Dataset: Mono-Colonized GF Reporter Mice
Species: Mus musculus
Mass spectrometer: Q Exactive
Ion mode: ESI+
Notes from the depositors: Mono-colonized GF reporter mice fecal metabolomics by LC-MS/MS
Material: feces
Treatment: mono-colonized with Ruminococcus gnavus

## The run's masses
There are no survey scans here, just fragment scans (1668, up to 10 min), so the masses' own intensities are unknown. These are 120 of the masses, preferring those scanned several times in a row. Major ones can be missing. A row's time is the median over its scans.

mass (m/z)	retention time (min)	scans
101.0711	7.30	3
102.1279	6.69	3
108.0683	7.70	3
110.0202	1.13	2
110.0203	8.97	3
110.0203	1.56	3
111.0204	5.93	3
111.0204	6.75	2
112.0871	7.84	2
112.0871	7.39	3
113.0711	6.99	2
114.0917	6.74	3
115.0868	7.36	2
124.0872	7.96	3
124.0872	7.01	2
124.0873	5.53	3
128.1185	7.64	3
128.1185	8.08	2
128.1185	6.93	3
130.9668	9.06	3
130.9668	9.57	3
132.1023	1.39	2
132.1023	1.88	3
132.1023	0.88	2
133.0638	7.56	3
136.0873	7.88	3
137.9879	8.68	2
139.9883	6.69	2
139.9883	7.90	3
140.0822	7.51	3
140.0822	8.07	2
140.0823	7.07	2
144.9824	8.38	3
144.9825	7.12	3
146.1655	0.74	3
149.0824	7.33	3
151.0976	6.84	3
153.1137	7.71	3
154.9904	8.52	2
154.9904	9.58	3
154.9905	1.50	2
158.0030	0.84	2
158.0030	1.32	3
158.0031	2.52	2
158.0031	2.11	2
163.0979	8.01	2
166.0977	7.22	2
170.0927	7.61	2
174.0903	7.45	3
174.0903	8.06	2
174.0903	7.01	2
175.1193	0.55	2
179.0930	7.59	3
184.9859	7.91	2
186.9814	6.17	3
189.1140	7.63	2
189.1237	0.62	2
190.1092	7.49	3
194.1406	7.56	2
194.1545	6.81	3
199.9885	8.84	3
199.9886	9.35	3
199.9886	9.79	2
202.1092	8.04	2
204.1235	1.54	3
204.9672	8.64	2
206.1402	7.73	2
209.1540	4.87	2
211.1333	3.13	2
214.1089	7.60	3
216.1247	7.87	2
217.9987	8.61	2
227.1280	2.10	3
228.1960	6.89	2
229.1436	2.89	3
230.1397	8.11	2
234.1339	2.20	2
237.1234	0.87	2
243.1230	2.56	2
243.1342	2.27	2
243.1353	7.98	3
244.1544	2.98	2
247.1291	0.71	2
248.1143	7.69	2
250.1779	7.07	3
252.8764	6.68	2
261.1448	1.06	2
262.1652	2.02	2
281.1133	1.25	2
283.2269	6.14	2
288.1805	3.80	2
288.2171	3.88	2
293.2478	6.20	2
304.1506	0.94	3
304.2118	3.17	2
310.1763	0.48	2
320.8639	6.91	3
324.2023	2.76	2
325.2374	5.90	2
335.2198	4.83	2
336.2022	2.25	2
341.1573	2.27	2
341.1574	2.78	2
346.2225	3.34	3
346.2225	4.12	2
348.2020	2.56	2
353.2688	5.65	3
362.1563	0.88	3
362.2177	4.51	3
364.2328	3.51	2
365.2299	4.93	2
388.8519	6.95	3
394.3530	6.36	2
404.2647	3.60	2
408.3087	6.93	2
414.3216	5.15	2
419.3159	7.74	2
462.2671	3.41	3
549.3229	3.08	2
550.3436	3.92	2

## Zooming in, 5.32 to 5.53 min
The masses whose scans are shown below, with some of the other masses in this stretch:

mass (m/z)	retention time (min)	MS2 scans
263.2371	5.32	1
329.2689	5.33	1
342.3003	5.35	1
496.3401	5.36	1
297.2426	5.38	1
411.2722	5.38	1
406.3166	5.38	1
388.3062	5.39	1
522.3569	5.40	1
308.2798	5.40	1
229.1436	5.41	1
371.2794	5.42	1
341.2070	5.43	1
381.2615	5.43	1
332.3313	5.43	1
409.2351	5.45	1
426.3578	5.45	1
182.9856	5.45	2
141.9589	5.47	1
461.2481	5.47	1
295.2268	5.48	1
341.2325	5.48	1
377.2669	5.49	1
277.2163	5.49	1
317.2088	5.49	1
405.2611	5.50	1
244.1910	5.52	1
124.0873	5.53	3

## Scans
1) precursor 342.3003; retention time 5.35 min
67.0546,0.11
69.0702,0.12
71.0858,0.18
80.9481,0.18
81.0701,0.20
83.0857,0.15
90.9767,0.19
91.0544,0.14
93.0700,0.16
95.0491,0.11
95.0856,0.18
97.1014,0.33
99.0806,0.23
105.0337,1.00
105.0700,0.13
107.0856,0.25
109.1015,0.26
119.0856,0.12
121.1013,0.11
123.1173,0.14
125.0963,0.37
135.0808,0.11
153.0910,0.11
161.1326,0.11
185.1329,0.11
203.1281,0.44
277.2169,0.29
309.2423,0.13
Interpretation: Best ion formula, uncertain: C20H40NO3+.
Fragment ions:
  185.1329 = C14H17+
  161.1326 = C12H17+
  153.0910 = C9H13O2+
  135.0808 = C9H11O+
  125.0963 = C8H13O+
  123.1173 = C9H15+
  121.1013 = C9H13+
  119.0856 = C9H11+
  109.1015 = C8H13+
  107.0856 = C8H11+
  105.0700 = C8H9+
  105.0337 = C7H5O+
  99.0806 = C6H11O+
  97.1014 = C7H13+
  95.0856 = C7H11+
  95.0491 = C6H7O+
  93.0700 = C7H9+
  91.0544 = C7H7+
  83.0857 = C6H11+
  81.0701 = C6H9+
  71.0858 = C5H11+
  69.0702 = C5H9+
  67.0546 = C5H7+

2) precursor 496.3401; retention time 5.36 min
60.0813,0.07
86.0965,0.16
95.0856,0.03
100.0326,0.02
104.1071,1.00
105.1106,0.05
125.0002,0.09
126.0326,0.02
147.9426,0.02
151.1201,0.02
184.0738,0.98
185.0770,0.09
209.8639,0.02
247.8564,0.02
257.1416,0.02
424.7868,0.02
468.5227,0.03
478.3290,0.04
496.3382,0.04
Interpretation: LPC 16:0, C24H50NO7P, [M+H]+; lysophosphatidylcholine by its class-specific fragments.
Fragment ions:
  496.3382 = precursor
  478.3290 = C24H49NO6P+ (loss of H2O)
  184.0738 = C5H15NO4P+
  125.0002 = C2H6O4P+
  104.1071 = C5H14NO+
  86.0965 = C5H12N+
  60.0813 = C3H10N+

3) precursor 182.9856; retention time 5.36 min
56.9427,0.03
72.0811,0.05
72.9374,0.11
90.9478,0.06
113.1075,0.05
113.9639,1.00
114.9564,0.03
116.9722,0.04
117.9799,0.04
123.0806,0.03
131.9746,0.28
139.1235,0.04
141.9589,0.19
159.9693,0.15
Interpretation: Likely inorganic or metal-containing ion.

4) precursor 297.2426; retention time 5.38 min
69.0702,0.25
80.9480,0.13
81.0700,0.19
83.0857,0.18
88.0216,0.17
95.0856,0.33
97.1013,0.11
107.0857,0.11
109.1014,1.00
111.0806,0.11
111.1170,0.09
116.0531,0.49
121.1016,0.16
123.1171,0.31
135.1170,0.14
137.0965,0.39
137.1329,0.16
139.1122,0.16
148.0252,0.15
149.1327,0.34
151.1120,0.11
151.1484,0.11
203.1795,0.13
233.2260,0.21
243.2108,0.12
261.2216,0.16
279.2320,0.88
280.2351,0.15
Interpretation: Ion formula C18H33O3+; adduct and structure open.
Fragment ions:
  279.2320 = C18H31O2+ (loss of H2O)
  261.2216 = C18H29O+ (loss of 2 H2O)
  243.2108 = C18H27+ (loss of 3 H2O)
  233.2260 = C17H29+ (loss of CH2O2 + H2O)
  203.1795 = C15H23+
  151.1484 = C11H19+
  151.1120 = C10H15O+
  149.1327 = C11H17+
  139.1122 = C9H15O+
  137.1329 = C10H17+
  137.0965 = C9H13O+
  135.1170 = C10H15+
  123.1171 = C9H15+
  121.1016 = C9H13+
  111.1170 = C8H15+
  111.0806 = C7H11O+
  109.1014 = C8H13+
  107.0857 = C8H11+
  97.1013 = C7H13+
  95.0856 = C7H11+
  83.0857 = C6H11+
  81.0700 = C6H9+
  69.0702 = C5H9+

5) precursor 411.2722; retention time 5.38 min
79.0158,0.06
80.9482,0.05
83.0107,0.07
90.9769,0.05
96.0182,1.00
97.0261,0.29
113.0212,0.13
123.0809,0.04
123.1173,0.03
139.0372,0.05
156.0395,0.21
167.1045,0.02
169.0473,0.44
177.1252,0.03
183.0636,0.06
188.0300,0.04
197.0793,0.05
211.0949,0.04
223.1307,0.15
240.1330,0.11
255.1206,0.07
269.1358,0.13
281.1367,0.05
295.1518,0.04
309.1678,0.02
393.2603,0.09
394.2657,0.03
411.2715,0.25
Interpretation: C21H40NaO6+; most likely C21H40O6 as [M+Na]+. No structure assigned.
Fragment ions:
  411.2715 = precursor
  295.1518 = C14H24NaO5+
  281.1367 = C13H22NaO5+
  269.1358 = C12H22NaO5+
  255.1206 = C11H20NaO5+
  223.1307 = C11H20NaO3+
  211.0949 = C9H16NaO4+
  197.0793 = C8H14NaO4+
  183.0636 = C7H12NaO4+
  169.0473 = C6H10NaO4+
  139.0372 = C5H8NaO3+
  113.0212 = C3H6NaO3+
  97.0261 = C3H6NaO2+
  83.0107 = C2H4NaO2+
  79.0158 = C3H4NaO+

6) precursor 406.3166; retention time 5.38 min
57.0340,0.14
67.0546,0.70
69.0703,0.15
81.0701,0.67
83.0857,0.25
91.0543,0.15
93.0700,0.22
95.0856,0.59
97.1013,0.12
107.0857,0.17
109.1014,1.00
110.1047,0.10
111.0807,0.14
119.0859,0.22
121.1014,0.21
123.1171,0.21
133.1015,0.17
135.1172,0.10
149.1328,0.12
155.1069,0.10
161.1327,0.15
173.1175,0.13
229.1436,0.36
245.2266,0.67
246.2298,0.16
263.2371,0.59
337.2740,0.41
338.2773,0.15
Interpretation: Appears at about the same time as scan 5, and together they fit one molecule, C21H40O6, as [M+Na]+ there and [M+NH4]+ here. So this ion is probably C21H44NO6+.
Fragment ions:
  263.2371 = C18H31O+
  245.2266 = C18H29+
  173.1175 = C9H17O3+
  161.1327 = C12H17+
  155.1069 = C9H15O2+
  149.1328 = C11H17+
  135.1172 = C10H15+
  133.1015 = C10H13+
  123.1171 = C9H15+
  121.1014 = C9H13+
  119.0859 = C9H11+
  111.0807 = C7H11O+
  109.1014 = C8H13+
  107.0857 = C8H11+
  97.1013 = C7H13+
  95.0856 = C7H11+
  93.0700 = C7H9+
  91.0543 = C7H7+
  83.0857 = C6H11+
  81.0701 = C6H9+
  69.0703 = C5H9+
  67.0546 = C5H7+
  57.0340 = C3H5O+

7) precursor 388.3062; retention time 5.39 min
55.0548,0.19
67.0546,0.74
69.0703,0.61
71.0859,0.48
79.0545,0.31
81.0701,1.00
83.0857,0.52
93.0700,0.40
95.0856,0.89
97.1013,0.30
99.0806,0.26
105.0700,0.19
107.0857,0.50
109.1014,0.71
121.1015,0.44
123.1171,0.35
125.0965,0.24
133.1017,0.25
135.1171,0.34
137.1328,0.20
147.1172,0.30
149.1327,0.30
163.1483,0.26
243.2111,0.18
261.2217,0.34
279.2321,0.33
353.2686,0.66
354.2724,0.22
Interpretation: C21H42NO5+; most likely C21H38O5 as [M+NH4]+. No structure assigned.
Fragment ions:
  353.2686 = C21H37O4+ (loss of H2O + NH3)
  279.2321 = C18H31O2+
  261.2217 = C18H29O+
  243.2111 = C18H27+
  163.1483 = C12H19+
  149.1327 = C11H17+
  147.1172 = C11H15+
  137.1328 = C10H17+
  135.1171 = C10H15+
  133.1017 = C10H13+
  125.0965 = C8H13O+
  123.1171 = C9H15+
  121.1015 = C9H13+
  109.1014 = C8H13+
  107.0857 = C8H11+
  105.0700 = C8H9+
  99.0806 = C6H11O+
  97.1013 = C7H13+
  95.0856 = C7H11+
  93.0700 = C7H9+
  83.0857 = C6H11+
  81.0701 = C6H9+
  79.0545 = C6H7+
  71.0859 = C5H11+
  69.0703 = C5H9+
  67.0546 = C5H7+
  55.0548 = C4H7+

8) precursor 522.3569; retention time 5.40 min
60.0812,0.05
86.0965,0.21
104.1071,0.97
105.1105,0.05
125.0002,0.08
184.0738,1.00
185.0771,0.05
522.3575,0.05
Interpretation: Level 3: LPC 18:1 | C26H52NO7P | [M+H]+. The chain is known only by its carbons and double bonds.
Fragment ions:
  522.3575 = precursor
  184.0738 = C5H15NO4P+
  125.0002 = C2H6O4P+
  104.1071 = C5H14NO+
  86.0965 = C5H12N+
  60.0812 = C3H10N+

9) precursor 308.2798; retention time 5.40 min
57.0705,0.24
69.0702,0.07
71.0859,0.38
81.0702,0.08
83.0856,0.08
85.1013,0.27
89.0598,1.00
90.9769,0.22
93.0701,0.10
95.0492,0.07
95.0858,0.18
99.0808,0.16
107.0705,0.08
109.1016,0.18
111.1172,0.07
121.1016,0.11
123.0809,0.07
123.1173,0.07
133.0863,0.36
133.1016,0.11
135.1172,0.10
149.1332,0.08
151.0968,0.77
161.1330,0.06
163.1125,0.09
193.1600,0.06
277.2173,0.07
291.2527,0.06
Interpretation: C16H38NO4+; most likely C16H34O4 as [M+NH4]+. No structure assigned. Likely class: Organooxygen compounds.
Candidates for C16H34O4 [M+NH4]+, with the chance of each:
  2-[2-(2-decoxyethoxy)ethoxy]ethanol, CCCCCCCCCCOCCOCCOCCO (49%)
  2-[2-[2-(8-methylnonoxy)ethoxy]ethoxy]ethanol, CC(C)CCCCCCCOCCOCCOCCO (14%)
  2-[2-[2-(3-methylnonoxy)ethoxy]ethoxy]ethanol, CCCCCCC(C)CCOCCOCCOCCO (6%)
  2-[2-[2-(7-methylnonoxy)ethoxy]ethoxy]ethanol, CCC(C)CCCCCCOCCOCCOCCO (4%)
  something else (27%)
Fragment ions:
  291.2527 = C16H35O4+ (loss of NH3)
  161.1330 = C12H17+
  151.0968 = C6H15O4+
  149.1332 = C11H17+
  135.1172 = C10H15+
  133.1016 = C10H13+
  123.1173 = C9H15+
  123.0809 = C8H11O+
  121.1016 = C9H13+
  111.1172 = C8H15+
  109.1016 = C8H13+
  107.0705 = C4H11O3+
  99.0808 = C6H11O+
  95.0858 = C7H11+
  95.0492 = C6H7O+
  93.0701 = C7H9+
  85.1013 = C6H13+
  83.0856 = C6H11+
  81.0702 = C6H9+
  71.0859 = C5H11+
  69.0702 = C5H9+
  57.0705 = C4H9+

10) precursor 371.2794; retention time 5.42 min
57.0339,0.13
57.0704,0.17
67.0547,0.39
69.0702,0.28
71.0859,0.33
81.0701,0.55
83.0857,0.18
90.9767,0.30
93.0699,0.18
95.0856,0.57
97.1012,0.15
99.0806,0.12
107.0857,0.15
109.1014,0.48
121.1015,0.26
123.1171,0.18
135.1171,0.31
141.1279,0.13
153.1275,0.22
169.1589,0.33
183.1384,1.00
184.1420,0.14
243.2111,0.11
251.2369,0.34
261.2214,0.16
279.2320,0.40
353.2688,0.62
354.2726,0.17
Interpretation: Appears at about the same time as scan 7, and the two masses fit one molecule, C21H38O5, as [M+NH4]+ there and [M+H]+ here. A weak lead: MG 18:2;O, C21H38O5, [M+H]+.
Fragment ions:
  353.2688 = C21H37O4+ (loss of H2O)
  279.2320 = C18H31O2+ (loss of C3H8O3)
  261.2214 = C18H29O+
  251.2369 = C17H31O+
  243.2111 = C18H27+
  183.1384 = C11H19O2+
  169.1589 = C11H21O+
  153.1275 = C10H17O+
  141.1279 = C9H17O+
  135.1171 = C10H15+
  123.1171 = C9H15+
  121.1015 = C9H13+
  109.1014 = C8H13+
  107.0857 = C8H11+
  99.0806 = C6H11O+
  97.1012 = C7H13+
  95.0856 = C7H11+
  93.0699 = C7H9+
  83.0857 = C6H11+
  81.0701 = C6H9+
  71.0859 = C5H11+
  69.0702 = C5H9+
  67.0547 = C5H7+
  57.0704 = C4H9+
  57.0339 = C3H5O+

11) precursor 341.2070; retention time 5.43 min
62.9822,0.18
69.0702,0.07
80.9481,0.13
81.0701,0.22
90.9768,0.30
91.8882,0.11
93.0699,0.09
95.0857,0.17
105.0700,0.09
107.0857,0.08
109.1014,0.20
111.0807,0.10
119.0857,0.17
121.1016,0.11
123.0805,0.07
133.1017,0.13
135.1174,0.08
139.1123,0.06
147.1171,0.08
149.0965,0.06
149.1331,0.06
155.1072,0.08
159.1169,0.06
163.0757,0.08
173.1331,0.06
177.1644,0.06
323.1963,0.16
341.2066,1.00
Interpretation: Best ion formula, uncertain: C17H29N2O5+. The call may need more than this one scan.
Fragment ions:
  341.2066 = precursor
  323.1963 = C17H27N2O4+ (loss of H2O)
  177.1644 = C13H21+
  173.1331 = C13H17+
  163.0757 = C10H11O2+
  159.1169 = C12H15+
  155.1072 = C9H15O2+
  149.1331 = C11H17+
  149.0965 = C10H13O+
  147.1171 = C11H15+
  139.1123 = C9H15O+
  135.1174 = C10H15+
  133.1017 = C10H13+
  123.0805 = C8H11O+
  121.1016 = C9H13+
  119.0857 = C9H11+
  111.0807 = C7H11O+
  109.1014 = C8H13+
  107.0857 = C8H11+
  105.0700 = C8H9+
  95.0857 = C7H11+
  93.0699 = C7H9+
  81.0701 = C6H9+
  69.0702 = C5H9+

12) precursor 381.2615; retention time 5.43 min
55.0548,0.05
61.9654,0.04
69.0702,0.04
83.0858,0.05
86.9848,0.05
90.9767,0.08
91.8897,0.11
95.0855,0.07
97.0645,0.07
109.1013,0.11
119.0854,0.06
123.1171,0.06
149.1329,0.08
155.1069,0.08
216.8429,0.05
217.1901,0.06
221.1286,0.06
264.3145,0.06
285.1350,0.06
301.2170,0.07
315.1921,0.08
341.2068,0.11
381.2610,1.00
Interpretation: Best ion formula, uncertain: C20H38NaO5+. Another ion of the same compound would help confirm this.

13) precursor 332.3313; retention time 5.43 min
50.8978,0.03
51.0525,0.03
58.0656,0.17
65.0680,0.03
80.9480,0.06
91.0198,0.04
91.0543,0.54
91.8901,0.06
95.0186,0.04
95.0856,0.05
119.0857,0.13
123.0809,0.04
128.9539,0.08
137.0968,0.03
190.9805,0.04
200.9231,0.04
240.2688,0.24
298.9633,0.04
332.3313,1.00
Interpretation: [M]+ of C23H42N; a weak lead is Benzyl-dimethyl-tetradecylammonium, CCCCCCCCCCCCCC[N+](C)(C)Cc1ccccc1 or something close to it. Likely class: Benzene and substituted derivatives. A better scan would help confirm this.
Fragment ions:
  332.3313 = precursor
  240.2688 = C16H34N+ (loss of C7H8)
  119.0857 = C9H11+
  95.0856 = C7H11+
  91.0543 = C7H7+
  58.0656 = C3H8N+

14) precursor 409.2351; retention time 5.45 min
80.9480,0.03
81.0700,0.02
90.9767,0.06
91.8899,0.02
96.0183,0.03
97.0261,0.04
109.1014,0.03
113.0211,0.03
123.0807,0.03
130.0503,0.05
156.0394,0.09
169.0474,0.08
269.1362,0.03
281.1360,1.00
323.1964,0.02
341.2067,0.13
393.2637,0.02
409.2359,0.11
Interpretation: Elutes with scan 10, and together they fit one molecule, C21H38O5, as [M+H]+ there and [M+K]+ here. So this ion is probably C21H38KO5+.

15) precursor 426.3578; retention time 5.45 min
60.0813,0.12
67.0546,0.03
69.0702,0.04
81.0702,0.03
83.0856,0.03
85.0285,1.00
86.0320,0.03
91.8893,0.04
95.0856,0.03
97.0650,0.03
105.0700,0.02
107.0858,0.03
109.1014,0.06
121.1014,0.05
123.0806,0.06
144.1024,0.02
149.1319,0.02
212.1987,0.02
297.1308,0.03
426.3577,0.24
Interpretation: Ion formula C25H48NO4+; adduct and structure open. Likely class: Fatty Acyls.
Fragment ions:
  426.3577 = precursor
  123.0806 = C8H11O+
  121.1014 = C9H13+
  109.1014 = C8H13+
  85.0285 = C4H5O2+
  69.0702 = C5H9+
  60.0813 = C3H10N+

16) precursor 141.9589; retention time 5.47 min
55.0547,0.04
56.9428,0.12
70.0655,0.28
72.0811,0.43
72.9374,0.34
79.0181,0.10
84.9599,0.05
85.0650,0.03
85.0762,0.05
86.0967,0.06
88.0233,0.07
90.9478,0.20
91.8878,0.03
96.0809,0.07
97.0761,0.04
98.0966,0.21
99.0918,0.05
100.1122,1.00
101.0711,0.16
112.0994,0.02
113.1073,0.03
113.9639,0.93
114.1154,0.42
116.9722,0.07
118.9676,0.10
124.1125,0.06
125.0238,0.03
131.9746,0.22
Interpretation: Neutral losses: CO to 113.9639.

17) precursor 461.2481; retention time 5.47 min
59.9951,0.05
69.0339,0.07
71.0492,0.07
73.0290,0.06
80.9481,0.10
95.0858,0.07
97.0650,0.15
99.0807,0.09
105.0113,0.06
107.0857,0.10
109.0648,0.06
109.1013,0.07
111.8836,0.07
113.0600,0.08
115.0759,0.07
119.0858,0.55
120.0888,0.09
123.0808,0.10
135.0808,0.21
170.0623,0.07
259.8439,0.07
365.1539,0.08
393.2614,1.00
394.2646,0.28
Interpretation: Low-mass fragments fit 135.0808 C9H11O+, 123.0808 C8H11O+, 119.0858 C9H11+, 115.0759 C6H11O2+, 113.0600 C6H9O2+, 109.1013 C8H13+, 109.0648 C7H9O+, 107.0857 C8H11+, 99.0807 C6H11O+, 97.0650 C6H9O+, 95.0858 C7H11+, 73.0290 C3H5O2+, 71.0492 C4H7O+, 69.0339 C4H5O+.

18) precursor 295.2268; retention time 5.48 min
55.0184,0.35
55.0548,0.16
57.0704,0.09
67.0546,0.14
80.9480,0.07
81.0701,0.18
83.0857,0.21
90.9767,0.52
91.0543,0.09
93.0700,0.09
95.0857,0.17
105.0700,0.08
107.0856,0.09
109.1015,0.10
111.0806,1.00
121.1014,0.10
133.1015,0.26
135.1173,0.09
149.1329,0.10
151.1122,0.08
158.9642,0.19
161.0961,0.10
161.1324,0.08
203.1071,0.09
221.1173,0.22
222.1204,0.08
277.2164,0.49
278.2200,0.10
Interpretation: A weak lead: FA 18:3;O, C18H30O3, [M+H]+.
Fragment ions:
  277.2164 = C18H29O2+ (loss of H2O)
  161.1324 = C12H17+
  161.0961 = C11H13O+
  151.1122 = C10H15O+
  149.1329 = C11H17+
  135.1173 = C10H15+
  133.1015 = C10H13+
  121.1014 = C9H13+
  111.0806 = C7H11O+
  109.1015 = C8H13+
  107.0856 = C8H11+
  105.0700 = C8H9+
  95.0857 = C7H11+
  93.0700 = C7H9+
  91.0543 = C7H7+
  83.0857 = C6H11+
  81.0701 = C6H9+
  67.0546 = C5H7+
  57.0704 = C4H9+
  55.0548 = C4H7+
  55.0184 = C3H3O+

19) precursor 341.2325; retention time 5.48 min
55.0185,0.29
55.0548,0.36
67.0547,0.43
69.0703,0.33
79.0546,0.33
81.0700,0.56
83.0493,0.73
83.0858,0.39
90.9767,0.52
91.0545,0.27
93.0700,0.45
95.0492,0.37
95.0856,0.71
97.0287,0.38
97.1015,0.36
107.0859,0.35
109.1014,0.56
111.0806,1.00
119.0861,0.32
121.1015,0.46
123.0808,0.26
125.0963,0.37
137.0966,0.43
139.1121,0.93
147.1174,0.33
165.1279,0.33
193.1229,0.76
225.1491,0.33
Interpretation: C19H33O5+; most likely C19H32O5 as [M+H]+. No structure assigned.
Candidates for C19H32O5 [M+H]+, with the chance of each:
  plakorstatin 2, CCC(=CC1(CC)CC(CC)C(CC(=O)OC)OO1)C1OC1CC (7%)
  CCC1OC1CC1OC1CC1OC1CCCCCCCC(=O)OC (4%)
  something else (89%)
Fragment ions:
  225.1491 = C13H21O3+
  193.1229 = C12H17O2+
  165.1279 = C11H17O+
  147.1174 = C11H15+
  139.1121 = C9H15O+
  137.0966 = C9H13O+
  125.0963 = C8H13O+
  123.0808 = C8H11O+
  121.1015 = C9H13+
  119.0861 = C9H11+
  111.0806 = C7H11O+
  109.1014 = C8H13+
  107.0859 = C8H11+
  97.1015 = C7H13+
  97.0287 = C5H5O2+
  95.0856 = C7H11+
  95.0492 = C6H7O+
  93.0700 = C7H9+
  91.0545 = C7H7+
  83.0858 = C6H11+
  83.0493 = C5H7O+
  81.0700 = C6H9+
  79.0546 = C6H7+
  69.0703 = C5H9+
  67.0547 = C5H7+
  55.0548 = C4H7+
  55.0185 = C3H3O+

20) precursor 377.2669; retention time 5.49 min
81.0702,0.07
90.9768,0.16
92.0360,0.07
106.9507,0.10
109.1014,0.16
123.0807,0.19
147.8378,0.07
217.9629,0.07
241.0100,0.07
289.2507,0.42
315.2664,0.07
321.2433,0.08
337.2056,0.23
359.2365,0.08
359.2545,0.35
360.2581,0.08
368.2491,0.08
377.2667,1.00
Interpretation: C21H38NaO4+; most likely C21H38O4 as [M+Na]+. No structure assigned.

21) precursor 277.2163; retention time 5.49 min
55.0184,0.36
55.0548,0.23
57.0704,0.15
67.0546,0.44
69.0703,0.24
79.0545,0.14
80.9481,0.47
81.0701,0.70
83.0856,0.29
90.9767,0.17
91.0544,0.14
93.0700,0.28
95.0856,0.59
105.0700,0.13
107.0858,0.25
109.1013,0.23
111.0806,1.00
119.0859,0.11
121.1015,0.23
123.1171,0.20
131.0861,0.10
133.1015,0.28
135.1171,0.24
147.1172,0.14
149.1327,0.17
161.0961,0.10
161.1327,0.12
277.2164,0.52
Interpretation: Appears at about the same time as scan 18, and the two masses fit one molecule, C18H30O3, as [M+H]+ there and [M+H-H2O]+ here. The ion is then C18H29O2+.
Fragment ions:
  277.2164 = precursor
  161.1327 = C12H17+
  161.0961 = C11H13O+
  149.1327 = C11H17+
  147.1172 = C11H15+
  135.1171 = C10H15+
  133.1015 = C10H13+
  131.0861 = C10H11+
  123.1171 = C9H15+
  121.1015 = C9H13+
  119.0859 = C9H11+
  111.0806 = C7H11O+
  109.1013 = C8H13+
  107.0858 = C8H11+
  105.0700 = C8H9+
  95.0856 = C7H11+
  93.0700 = C7H9+
  91.0544 = C7H7+
  83.0856 = C6H11+
  81.0701 = C6H9+
  79.0545 = C6H7+
  69.0703 = C5H9+
  67.0546 = C5H7+
  57.0704 = C4H9+
  55.0548 = C4H7+
  55.0184 = C3H3O+

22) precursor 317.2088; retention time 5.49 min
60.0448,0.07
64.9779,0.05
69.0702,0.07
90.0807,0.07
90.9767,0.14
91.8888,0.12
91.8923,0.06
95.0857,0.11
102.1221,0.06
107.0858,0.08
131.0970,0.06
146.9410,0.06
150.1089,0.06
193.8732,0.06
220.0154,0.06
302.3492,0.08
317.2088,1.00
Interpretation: Appears at about the same time as scan 18, and together they fit one molecule, C18H30O3, as [M+H]+ there and [M+Na]+ here. The ion is then C18H30NaO3+.

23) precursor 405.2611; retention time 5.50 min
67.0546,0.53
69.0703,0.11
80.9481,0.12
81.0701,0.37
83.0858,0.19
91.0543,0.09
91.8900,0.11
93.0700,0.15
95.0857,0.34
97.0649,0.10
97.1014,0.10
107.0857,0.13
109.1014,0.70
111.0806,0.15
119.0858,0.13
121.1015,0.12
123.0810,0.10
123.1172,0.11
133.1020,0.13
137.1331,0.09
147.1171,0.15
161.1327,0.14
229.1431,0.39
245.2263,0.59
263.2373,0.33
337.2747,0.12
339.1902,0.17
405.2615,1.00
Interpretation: Best ion formula, uncertain: C22H38NaO5+. Another ion of the same compound would help confirm this.
Fragment ions:
  405.2615 = precursor
  337.2747 = C21H37O3+ (loss of CHNaO2)
  263.2373 = C18H31O+
  245.2263 = C18H29+
  229.1431 = C12H21O4+
  161.1327 = C12H17+
  147.1171 = C11H15+
  137.1331 = C10H17+
  133.1020 = C10H13+
  123.1172 = C9H15+
  123.0810 = C8H11O+
  121.1015 = C9H13+
  119.0858 = C9H11+
  111.0806 = C7H11O+
  109.1014 = C8H13+
  107.0857 = C8H11+
  97.1014 = C7H13+
  97.0649 = C6H9O+
  95.0857 = C7H11+
  93.0700 = C7H9+
  91.0543 = C7H7+
  83.0858 = C6H11+
  81.0701 = C6H9+
  69.0703 = C5H9+
  67.0546 = C5H7+

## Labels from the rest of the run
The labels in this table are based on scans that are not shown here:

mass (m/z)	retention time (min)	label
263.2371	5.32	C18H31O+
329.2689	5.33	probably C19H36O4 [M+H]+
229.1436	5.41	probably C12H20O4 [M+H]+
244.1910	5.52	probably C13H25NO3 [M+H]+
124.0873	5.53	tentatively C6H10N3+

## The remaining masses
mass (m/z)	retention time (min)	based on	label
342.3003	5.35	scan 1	tentatively C20H40NO3+
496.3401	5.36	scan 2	LPC 16:0, C24H50NO7P [M+H]+
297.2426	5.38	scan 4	C18H33O3+
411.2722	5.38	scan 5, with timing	probably [M+Na]+ of the molecule that gives 406.3166 (C21H40O6)
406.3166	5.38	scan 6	probably C21H40O6 [M+NH4]+
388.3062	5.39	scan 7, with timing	probably [M+NH4]+ of the molecule that gives 371.2794 (tentatively MG 18:2;O)
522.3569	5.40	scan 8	LPC 18:1, C26H52NO7P [M+H]+
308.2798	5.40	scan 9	probably C16H34O4 [M+NH4]+
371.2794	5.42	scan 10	tentatively MG 18:2;O, C21H38O5 [M+H]+
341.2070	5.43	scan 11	tentatively C17H29N2O5+
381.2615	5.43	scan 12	tentatively C20H38NaO5+
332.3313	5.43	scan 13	tentatively Benzyl-dimethyl-tetradecylammonium or an isomer, C23H42N [M]+, usually a lab contaminant
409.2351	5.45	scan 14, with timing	probably [M+K]+ of the molecule that gives 371.2794 (tentatively MG 18:2;O)
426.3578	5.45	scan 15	C25H48NO4+
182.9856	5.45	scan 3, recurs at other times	probably an inorganic or metal-containing ion (perhaps background, or a peak's tail)
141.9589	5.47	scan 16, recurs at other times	no label (perhaps background, or a peak's tail)
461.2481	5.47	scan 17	no label
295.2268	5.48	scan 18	tentatively FA 18:3;O, C18H30O3 [M+H]+
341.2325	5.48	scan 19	probably C19H32O5 [M+H]+
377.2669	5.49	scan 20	probably C21H38O4 [M+Na]+
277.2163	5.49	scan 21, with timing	probably [M+H-H2O]+ of the molecule that gives 295.2268 (tentatively FA 18:3;O)
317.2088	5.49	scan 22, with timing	probably [M+Na]+ of the molecule that gives 295.2268 (tentatively FA 18:3;O)
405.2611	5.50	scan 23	tentatively C22H38NaO5+

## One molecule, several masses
- At 5.38 min, 2 masses probably come from one molecule, C21H40O6: 406.3166 [M+NH4]+ and 411.2722 [M+Na]+.
- At 5.42 min, 3 masses probably come from one molecule, tentatively MG 18:2;O (C21H38O5): 371.2794 [M+H]+, 388.3062 [M+NH4]+ and 409.2351 [M+K]+.
- At 5.48 min, 3 masses probably come from one molecule, tentatively FA 18:3;O (C18H30O3): 295.2268 [M+H]+, 317.2088 [M+Na]+ and 277.2163 [M+H-H2O]+.